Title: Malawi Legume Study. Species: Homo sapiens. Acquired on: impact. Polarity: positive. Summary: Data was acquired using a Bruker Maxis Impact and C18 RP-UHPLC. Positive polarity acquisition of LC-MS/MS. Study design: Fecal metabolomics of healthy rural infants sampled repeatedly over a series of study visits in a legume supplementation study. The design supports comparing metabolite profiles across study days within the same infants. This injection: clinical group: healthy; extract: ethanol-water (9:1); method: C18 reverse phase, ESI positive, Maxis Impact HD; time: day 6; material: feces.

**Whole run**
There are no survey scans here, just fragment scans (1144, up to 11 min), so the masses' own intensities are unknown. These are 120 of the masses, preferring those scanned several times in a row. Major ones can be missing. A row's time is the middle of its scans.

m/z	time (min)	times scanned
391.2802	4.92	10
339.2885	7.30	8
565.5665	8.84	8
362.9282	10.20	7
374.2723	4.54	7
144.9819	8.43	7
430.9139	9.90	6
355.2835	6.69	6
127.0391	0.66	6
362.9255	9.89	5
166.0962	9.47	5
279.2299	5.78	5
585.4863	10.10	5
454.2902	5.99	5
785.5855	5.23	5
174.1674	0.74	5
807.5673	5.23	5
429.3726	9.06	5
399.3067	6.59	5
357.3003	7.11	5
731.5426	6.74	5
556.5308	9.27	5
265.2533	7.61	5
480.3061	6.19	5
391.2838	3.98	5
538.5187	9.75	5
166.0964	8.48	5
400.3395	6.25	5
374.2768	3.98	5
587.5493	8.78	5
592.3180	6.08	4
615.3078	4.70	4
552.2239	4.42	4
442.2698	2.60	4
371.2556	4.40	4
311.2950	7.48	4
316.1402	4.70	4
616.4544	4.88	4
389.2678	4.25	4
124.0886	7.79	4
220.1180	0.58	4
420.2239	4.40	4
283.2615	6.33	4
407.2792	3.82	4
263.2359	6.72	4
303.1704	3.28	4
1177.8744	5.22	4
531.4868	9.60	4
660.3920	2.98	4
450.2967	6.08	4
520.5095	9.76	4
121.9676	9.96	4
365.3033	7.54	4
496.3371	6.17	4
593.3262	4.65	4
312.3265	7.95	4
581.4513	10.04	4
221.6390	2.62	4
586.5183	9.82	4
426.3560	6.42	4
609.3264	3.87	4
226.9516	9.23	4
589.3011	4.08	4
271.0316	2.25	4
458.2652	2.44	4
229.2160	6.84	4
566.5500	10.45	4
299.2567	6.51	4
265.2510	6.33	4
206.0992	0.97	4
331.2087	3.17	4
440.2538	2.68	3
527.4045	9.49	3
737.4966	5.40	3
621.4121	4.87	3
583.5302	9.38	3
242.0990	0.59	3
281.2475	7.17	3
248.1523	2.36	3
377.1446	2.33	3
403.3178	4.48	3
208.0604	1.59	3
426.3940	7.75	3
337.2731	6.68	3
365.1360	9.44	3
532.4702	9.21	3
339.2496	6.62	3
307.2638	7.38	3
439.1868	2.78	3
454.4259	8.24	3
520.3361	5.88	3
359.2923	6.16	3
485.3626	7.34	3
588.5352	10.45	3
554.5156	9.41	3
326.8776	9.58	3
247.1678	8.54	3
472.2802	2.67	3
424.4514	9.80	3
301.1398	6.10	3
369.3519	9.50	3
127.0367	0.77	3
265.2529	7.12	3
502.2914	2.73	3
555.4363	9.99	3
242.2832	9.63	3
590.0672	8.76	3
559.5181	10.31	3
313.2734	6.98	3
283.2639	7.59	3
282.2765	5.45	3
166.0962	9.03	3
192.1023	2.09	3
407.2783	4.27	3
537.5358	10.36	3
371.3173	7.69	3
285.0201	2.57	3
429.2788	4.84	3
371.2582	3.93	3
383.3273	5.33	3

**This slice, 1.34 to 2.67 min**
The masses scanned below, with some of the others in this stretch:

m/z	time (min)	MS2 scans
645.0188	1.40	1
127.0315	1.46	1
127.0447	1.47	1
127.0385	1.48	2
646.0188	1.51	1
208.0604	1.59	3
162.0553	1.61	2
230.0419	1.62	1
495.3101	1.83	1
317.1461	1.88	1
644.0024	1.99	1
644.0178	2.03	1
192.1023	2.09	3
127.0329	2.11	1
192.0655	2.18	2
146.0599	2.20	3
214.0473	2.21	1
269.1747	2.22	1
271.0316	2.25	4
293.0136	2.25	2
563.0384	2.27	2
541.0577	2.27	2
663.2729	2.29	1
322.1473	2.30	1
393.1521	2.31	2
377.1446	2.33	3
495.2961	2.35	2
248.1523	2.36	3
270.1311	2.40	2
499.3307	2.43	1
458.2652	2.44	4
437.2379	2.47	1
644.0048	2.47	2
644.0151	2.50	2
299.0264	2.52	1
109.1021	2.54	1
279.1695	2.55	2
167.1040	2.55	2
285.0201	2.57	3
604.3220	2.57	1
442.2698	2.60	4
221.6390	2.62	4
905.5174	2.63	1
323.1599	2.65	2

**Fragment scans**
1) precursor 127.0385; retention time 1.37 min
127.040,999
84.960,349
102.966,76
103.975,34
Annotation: Ion formula probably C6H7O3+. A better scan would help confirm this.

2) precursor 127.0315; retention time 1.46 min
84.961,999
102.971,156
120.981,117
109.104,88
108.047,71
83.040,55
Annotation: Reads as inorganic or metal-containing ion. Confidence 0.80.

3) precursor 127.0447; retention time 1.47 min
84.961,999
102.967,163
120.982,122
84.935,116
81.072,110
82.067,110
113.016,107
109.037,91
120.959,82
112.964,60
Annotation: Reads as inorganic or metal-containing ion. Confidence 0.80.

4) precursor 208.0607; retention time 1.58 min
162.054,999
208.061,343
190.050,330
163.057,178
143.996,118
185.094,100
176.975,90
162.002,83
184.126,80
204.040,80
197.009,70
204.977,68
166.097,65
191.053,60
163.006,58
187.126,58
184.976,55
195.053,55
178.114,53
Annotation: Ion C10H10NO4+, likely [M+H]+ of C10H9NO4; structure open. A better scan would help confirm this. Confidence 0.90.
Ranked candidates for C10H9NO4 [M+H]+:
- 2-(6-hydroxy-2-oxo-1,3-dihydroindol-3-yl)acetic acid, O=C(O)CC1C(=O)Nc2cc(O)ccc21 (14%)
- 2-(5-hydroxy-2-oxo-1,3-dihydroindol-3-yl)acetic acid, O=C(O)CC1C(=O)Nc2ccc(O)cc21 (in silico) (5%)
- not listed (81%)
Peak formulas, by exact mass:
- 208.061 = C10H10NO4+ precursor
- 190.050 = C10H8NO3+ loss of H2O
- 162.054 = C9H8NO2+ loss of CH2O2

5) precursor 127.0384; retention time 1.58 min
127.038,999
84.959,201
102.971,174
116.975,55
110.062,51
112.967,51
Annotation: Ion formula probably C6H7O3+. A better scan would help confirm this.

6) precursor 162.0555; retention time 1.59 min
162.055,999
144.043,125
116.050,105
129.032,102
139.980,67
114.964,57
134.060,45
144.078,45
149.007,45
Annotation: Ion formula probably C9H8NO2+. Possibly formed in the source.

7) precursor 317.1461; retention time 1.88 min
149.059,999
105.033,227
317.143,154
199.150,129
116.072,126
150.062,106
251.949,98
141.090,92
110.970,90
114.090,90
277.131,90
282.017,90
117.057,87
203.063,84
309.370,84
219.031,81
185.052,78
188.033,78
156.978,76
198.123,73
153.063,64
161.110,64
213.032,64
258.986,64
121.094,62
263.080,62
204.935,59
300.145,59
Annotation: Ion formula probably C17H21N2O4+. A better scan would help confirm this. Confidence 0.69.
Peak formulas, by exact mass:
- 199.150 = C15H19+
- 188.033 = C10H6NO3+
- 149.059 = C9H9O2+
- 141.090 = C8H13O2+
- 116.072 = C5H10NO2+
- 114.090 = C6H12NO+
- 105.033 = C7H5O+

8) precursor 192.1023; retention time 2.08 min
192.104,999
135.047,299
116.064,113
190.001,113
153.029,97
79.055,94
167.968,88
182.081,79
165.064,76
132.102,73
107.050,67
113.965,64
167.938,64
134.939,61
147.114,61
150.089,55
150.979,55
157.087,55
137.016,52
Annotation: Ion formula probably C11H14NO2+. A better scan would help confirm this.

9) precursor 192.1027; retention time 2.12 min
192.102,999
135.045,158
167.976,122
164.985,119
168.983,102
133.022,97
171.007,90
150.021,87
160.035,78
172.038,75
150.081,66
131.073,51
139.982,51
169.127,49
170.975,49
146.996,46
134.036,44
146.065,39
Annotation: Ion formula probably C11H14NO2+. A better scan would help confirm this.

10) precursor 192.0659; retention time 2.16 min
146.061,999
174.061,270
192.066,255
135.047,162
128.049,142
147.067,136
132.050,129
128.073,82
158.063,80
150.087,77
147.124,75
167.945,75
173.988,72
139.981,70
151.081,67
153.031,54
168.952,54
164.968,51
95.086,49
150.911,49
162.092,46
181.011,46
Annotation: Ion formula probably C7H14NO3S+. A better scan would help confirm this.

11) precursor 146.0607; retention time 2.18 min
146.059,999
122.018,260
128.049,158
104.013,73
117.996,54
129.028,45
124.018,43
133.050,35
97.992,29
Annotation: The ion is C9H8NO+. A better scan would help confirm this.

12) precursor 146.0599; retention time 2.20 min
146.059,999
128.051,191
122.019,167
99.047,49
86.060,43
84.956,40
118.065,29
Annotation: The ion is C9H8NO+. Possibly formed in the source.

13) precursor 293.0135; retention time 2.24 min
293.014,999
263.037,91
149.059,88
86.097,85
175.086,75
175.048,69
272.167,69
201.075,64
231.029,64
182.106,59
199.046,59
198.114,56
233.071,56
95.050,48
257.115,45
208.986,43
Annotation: Ion formula probably C9H10N4NaO2S2+. A better scan would help confirm this.

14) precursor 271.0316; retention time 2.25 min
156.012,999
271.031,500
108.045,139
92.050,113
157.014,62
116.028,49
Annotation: [M+H]+ of sulfamethizole (C9H10N4O2S2); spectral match. n1nc(NS(=O)(=O)c2ccc(N)cc2)sc1C.
Peak formulas, by exact mass:
- 271.031 = C9H11N4O2S2+ precursor
- 156.012 = C6H6NO2S+ (piece *S(=O)(=O)c1ccc(N)cc1)
- 116.028 = C3H6N3S+
- 108.045 = C6H6NO+
- 92.050 = C6H6N+ (piece *c1ccc(N)cc1)

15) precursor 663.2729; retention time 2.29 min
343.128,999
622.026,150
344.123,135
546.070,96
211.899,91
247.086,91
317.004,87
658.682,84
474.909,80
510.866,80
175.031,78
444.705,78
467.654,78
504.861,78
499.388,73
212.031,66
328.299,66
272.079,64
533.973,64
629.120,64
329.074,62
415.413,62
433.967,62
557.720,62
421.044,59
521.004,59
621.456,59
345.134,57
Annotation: Unassigned.

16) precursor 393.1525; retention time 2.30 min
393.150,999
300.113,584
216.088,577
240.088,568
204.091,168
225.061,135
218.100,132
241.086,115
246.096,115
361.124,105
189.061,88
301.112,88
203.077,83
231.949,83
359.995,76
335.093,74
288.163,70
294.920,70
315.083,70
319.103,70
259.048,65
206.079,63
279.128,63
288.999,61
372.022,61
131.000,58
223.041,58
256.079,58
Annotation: Ion C16H21N6O6+, likely [M+H]+ of C16H20N6O6; structure open. A better scan would help confirm this. Confidence 0.70.
Ranked candidates for C16H20N6O6 [M+H]+:
- COC(=O)NC(C(=O)OC)C(O)Cc1c(C)nc2n(C)c3nc[nH]c3c(=O)n12 (28%)
- not listed (72%)
Peak formulas, by exact mass:
- 393.150 = C16H21N6O6+ precursor
- 361.124 = C15H17N6O5+ loss of CH4O
- 319.103 = C14H15N4O5+ loss of C2H6N2O
- 315.083 = C13H11N6O4+
- 301.112 = C11H17N4O6+ loss of C5H4N2
- 300.113 = C14H14N5O3+ loss of C2H7NO3
- 259.048 = C11H7N4O4+
- 256.079 = C11H14NO6+
- 225.061 = C8H9N4O4+
- 203.077 = C6H11N4O4+
- 189.061 = C5H9N4O4+

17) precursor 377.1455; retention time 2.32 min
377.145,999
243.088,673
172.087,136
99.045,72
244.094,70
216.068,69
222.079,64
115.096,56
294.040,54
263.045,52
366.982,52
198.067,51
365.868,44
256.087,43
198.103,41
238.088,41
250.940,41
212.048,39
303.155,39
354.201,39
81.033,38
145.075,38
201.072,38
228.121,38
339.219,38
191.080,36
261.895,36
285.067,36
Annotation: Tentatively Riboflavin, Cc1cc2nc3c(=O)[nH]c(=O)nc-3n(CC(O)C(O)C(O)CO)c2cc1C (C17H20N4O6, [M+H]+). Confidence 0.58. Likely class: Pteridines and derivatives.
Ranked candidates for C17H20N4O6 [M+H]+:
- Riboflavin, Cc1cc2nc3c(=O)[nH]c(=O)nc-3n(CC(O)C(O)C(O)CO)c2cc1C (58%)
- Cc1ccc2c(nc3c(=O)[nH]c(=O)nc-3n2CC(O)C(O)C(O)CO)c1C (6%)
- not listed (36%)
Peak formulas, by exact mass:
- 377.145 = C17H21N4O6+ precursor
- 238.088 = C15H12NO2+
- 198.103 = C12H12N3+
- 198.067 = C11H8N3O+
- 191.080 = C10H11N2O2+
- 172.087 = C10H10N3+
- 145.075 = C9H9N2+
- 99.045 = C5H7O2+
- 81.033 = C5H5O+

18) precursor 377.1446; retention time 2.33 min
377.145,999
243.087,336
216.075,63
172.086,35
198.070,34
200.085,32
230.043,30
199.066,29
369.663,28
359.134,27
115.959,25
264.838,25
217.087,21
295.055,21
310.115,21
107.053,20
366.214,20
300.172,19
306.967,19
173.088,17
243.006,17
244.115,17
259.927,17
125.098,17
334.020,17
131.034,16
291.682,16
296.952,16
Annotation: Tentatively Riboflavin, Cc1cc2nc3c(=O)[nH]c(=O)nc-3n(CC(O)C(O)C(O)CO)c2cc1C (C17H20N4O6, [M+H]+). Confidence 0.58.
Ranked candidates for C17H20N4O6 [M+H]+:
- Riboflavin, Cc1cc2nc3c(=O)[nH]c(=O)nc-3n(CC(O)C(O)C(O)CO)c2cc1C (58%)
- Cc1ccc2c(nc3c(=O)[nH]c(=O)nc-3n2CC(O)C(O)C(O)CO)c1C (13%)
- Cc1ccc2nc3c(=O)[nH]c(=O)nc-3n(CC(O)C(O)C(O)CO)c2c1C (3%)
- not listed (26%)
Peak formulas, by exact mass:
- 377.145 = C17H21N4O6+ precursor
- 359.134 = C17H19N4O5+ loss of H2O
- 217.087 = C13H13O3+
- 216.075 = C11H10N3O2+
- 198.070 = C4H12N3O6+
- 172.086 = C10H10N3+
- 125.098 = C8H13O+

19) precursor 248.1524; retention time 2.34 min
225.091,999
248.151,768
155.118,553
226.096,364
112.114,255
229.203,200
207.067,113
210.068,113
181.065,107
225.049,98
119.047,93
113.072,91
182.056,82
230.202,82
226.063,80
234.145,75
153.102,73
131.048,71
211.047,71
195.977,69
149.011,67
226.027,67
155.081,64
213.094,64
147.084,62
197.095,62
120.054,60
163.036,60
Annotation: Low-mass fragments fit 113.072 C5H9N2O+, 112.114 C7H14N+.

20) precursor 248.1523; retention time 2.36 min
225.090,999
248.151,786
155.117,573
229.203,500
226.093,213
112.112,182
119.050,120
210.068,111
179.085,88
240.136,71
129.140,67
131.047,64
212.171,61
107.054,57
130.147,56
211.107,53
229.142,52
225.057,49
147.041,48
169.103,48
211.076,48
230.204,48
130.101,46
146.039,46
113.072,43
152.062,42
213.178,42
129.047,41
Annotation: Low-mass fragments fit 129.140 C7H17N2+, 112.112 C7H14N+.

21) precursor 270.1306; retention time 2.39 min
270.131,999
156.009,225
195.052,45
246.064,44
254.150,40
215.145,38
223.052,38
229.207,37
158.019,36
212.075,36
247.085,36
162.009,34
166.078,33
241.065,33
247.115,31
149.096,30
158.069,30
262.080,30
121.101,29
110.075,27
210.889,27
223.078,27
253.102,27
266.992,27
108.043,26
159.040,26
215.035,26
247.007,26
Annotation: Ion formula probably C11H21NNaO5+. This ion alone may not settle the call.

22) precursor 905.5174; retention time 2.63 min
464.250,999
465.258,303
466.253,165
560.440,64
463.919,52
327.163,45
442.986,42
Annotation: Ion C50H70N6NaO8+, likely [2M+Na]+ of C25H35N3O4; structure open. This ion alone may not settle the call. Confidence 0.72.

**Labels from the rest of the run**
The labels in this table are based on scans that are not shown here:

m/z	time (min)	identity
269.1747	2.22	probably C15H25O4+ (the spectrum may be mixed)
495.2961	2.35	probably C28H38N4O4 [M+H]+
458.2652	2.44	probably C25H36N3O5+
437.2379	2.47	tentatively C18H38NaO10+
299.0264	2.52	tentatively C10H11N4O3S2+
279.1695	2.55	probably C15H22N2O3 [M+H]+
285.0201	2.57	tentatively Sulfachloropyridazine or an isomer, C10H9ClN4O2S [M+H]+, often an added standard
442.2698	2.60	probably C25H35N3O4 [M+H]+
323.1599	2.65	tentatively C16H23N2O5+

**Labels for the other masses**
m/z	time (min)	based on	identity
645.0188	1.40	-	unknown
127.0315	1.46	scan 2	probably an inorganic or metal-containing ion
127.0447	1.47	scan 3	probably an inorganic or metal-containing ion
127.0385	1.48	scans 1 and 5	tentatively C6H7O3+
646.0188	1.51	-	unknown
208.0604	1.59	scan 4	probably C10H9NO4 [M+H]+
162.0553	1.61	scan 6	tentatively C9H8NO2+
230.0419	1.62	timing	probably [M+Na]+ of the molecule that gives 208.0604 (C10H9NO4)
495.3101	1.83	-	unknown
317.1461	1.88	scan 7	tentatively C17H21N2O4+
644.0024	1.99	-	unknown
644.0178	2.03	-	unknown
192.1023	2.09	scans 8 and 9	tentatively C11H14NO2+
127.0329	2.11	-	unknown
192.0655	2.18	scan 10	tentatively C7H14NO3S+
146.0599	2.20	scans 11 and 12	probably C9H8NO+
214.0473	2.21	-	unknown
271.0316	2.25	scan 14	putatively sulfamethizole, C9H10N4O2S2 [M+H]+, often an added standard
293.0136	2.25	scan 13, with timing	probably [M+Na]+ of the molecule that gives 271.0316 (putatively sulfamethizole), often an added standard
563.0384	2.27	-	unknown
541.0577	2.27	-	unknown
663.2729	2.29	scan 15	unknown
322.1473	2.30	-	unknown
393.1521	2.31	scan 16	probably C16H20N6O6 [M+H]+
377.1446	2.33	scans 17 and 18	tentatively Riboflavin, C17H20N4O6 [M+H]+
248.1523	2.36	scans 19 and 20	unknown
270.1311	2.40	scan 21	tentatively C11H21NNaO5+
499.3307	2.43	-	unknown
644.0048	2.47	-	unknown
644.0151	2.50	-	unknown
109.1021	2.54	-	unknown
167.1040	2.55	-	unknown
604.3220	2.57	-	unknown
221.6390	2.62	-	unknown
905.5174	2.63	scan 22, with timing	probably [2M+Na]+ of the molecule that gives 442.2698 (C25H35N3O4)

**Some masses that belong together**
- At 1.59 min, 2 masses probably come from one molecule, C10H9NO4: 208.0604 [M+H]+ and 230.0419 [M+Na]+.
- At 2.25 min, 2 masses probably come from one molecule, putatively sulfamethizole (C9H10N4O2S2), often an added standard: 271.0316 [M+H]+ and 293.0136 [M+Na]+.
- At 2.60 min, 2 masses probably come from one molecule, C25H35N3O4: 442.2698 [M+H]+ and 905.5174 [2M+Na]+.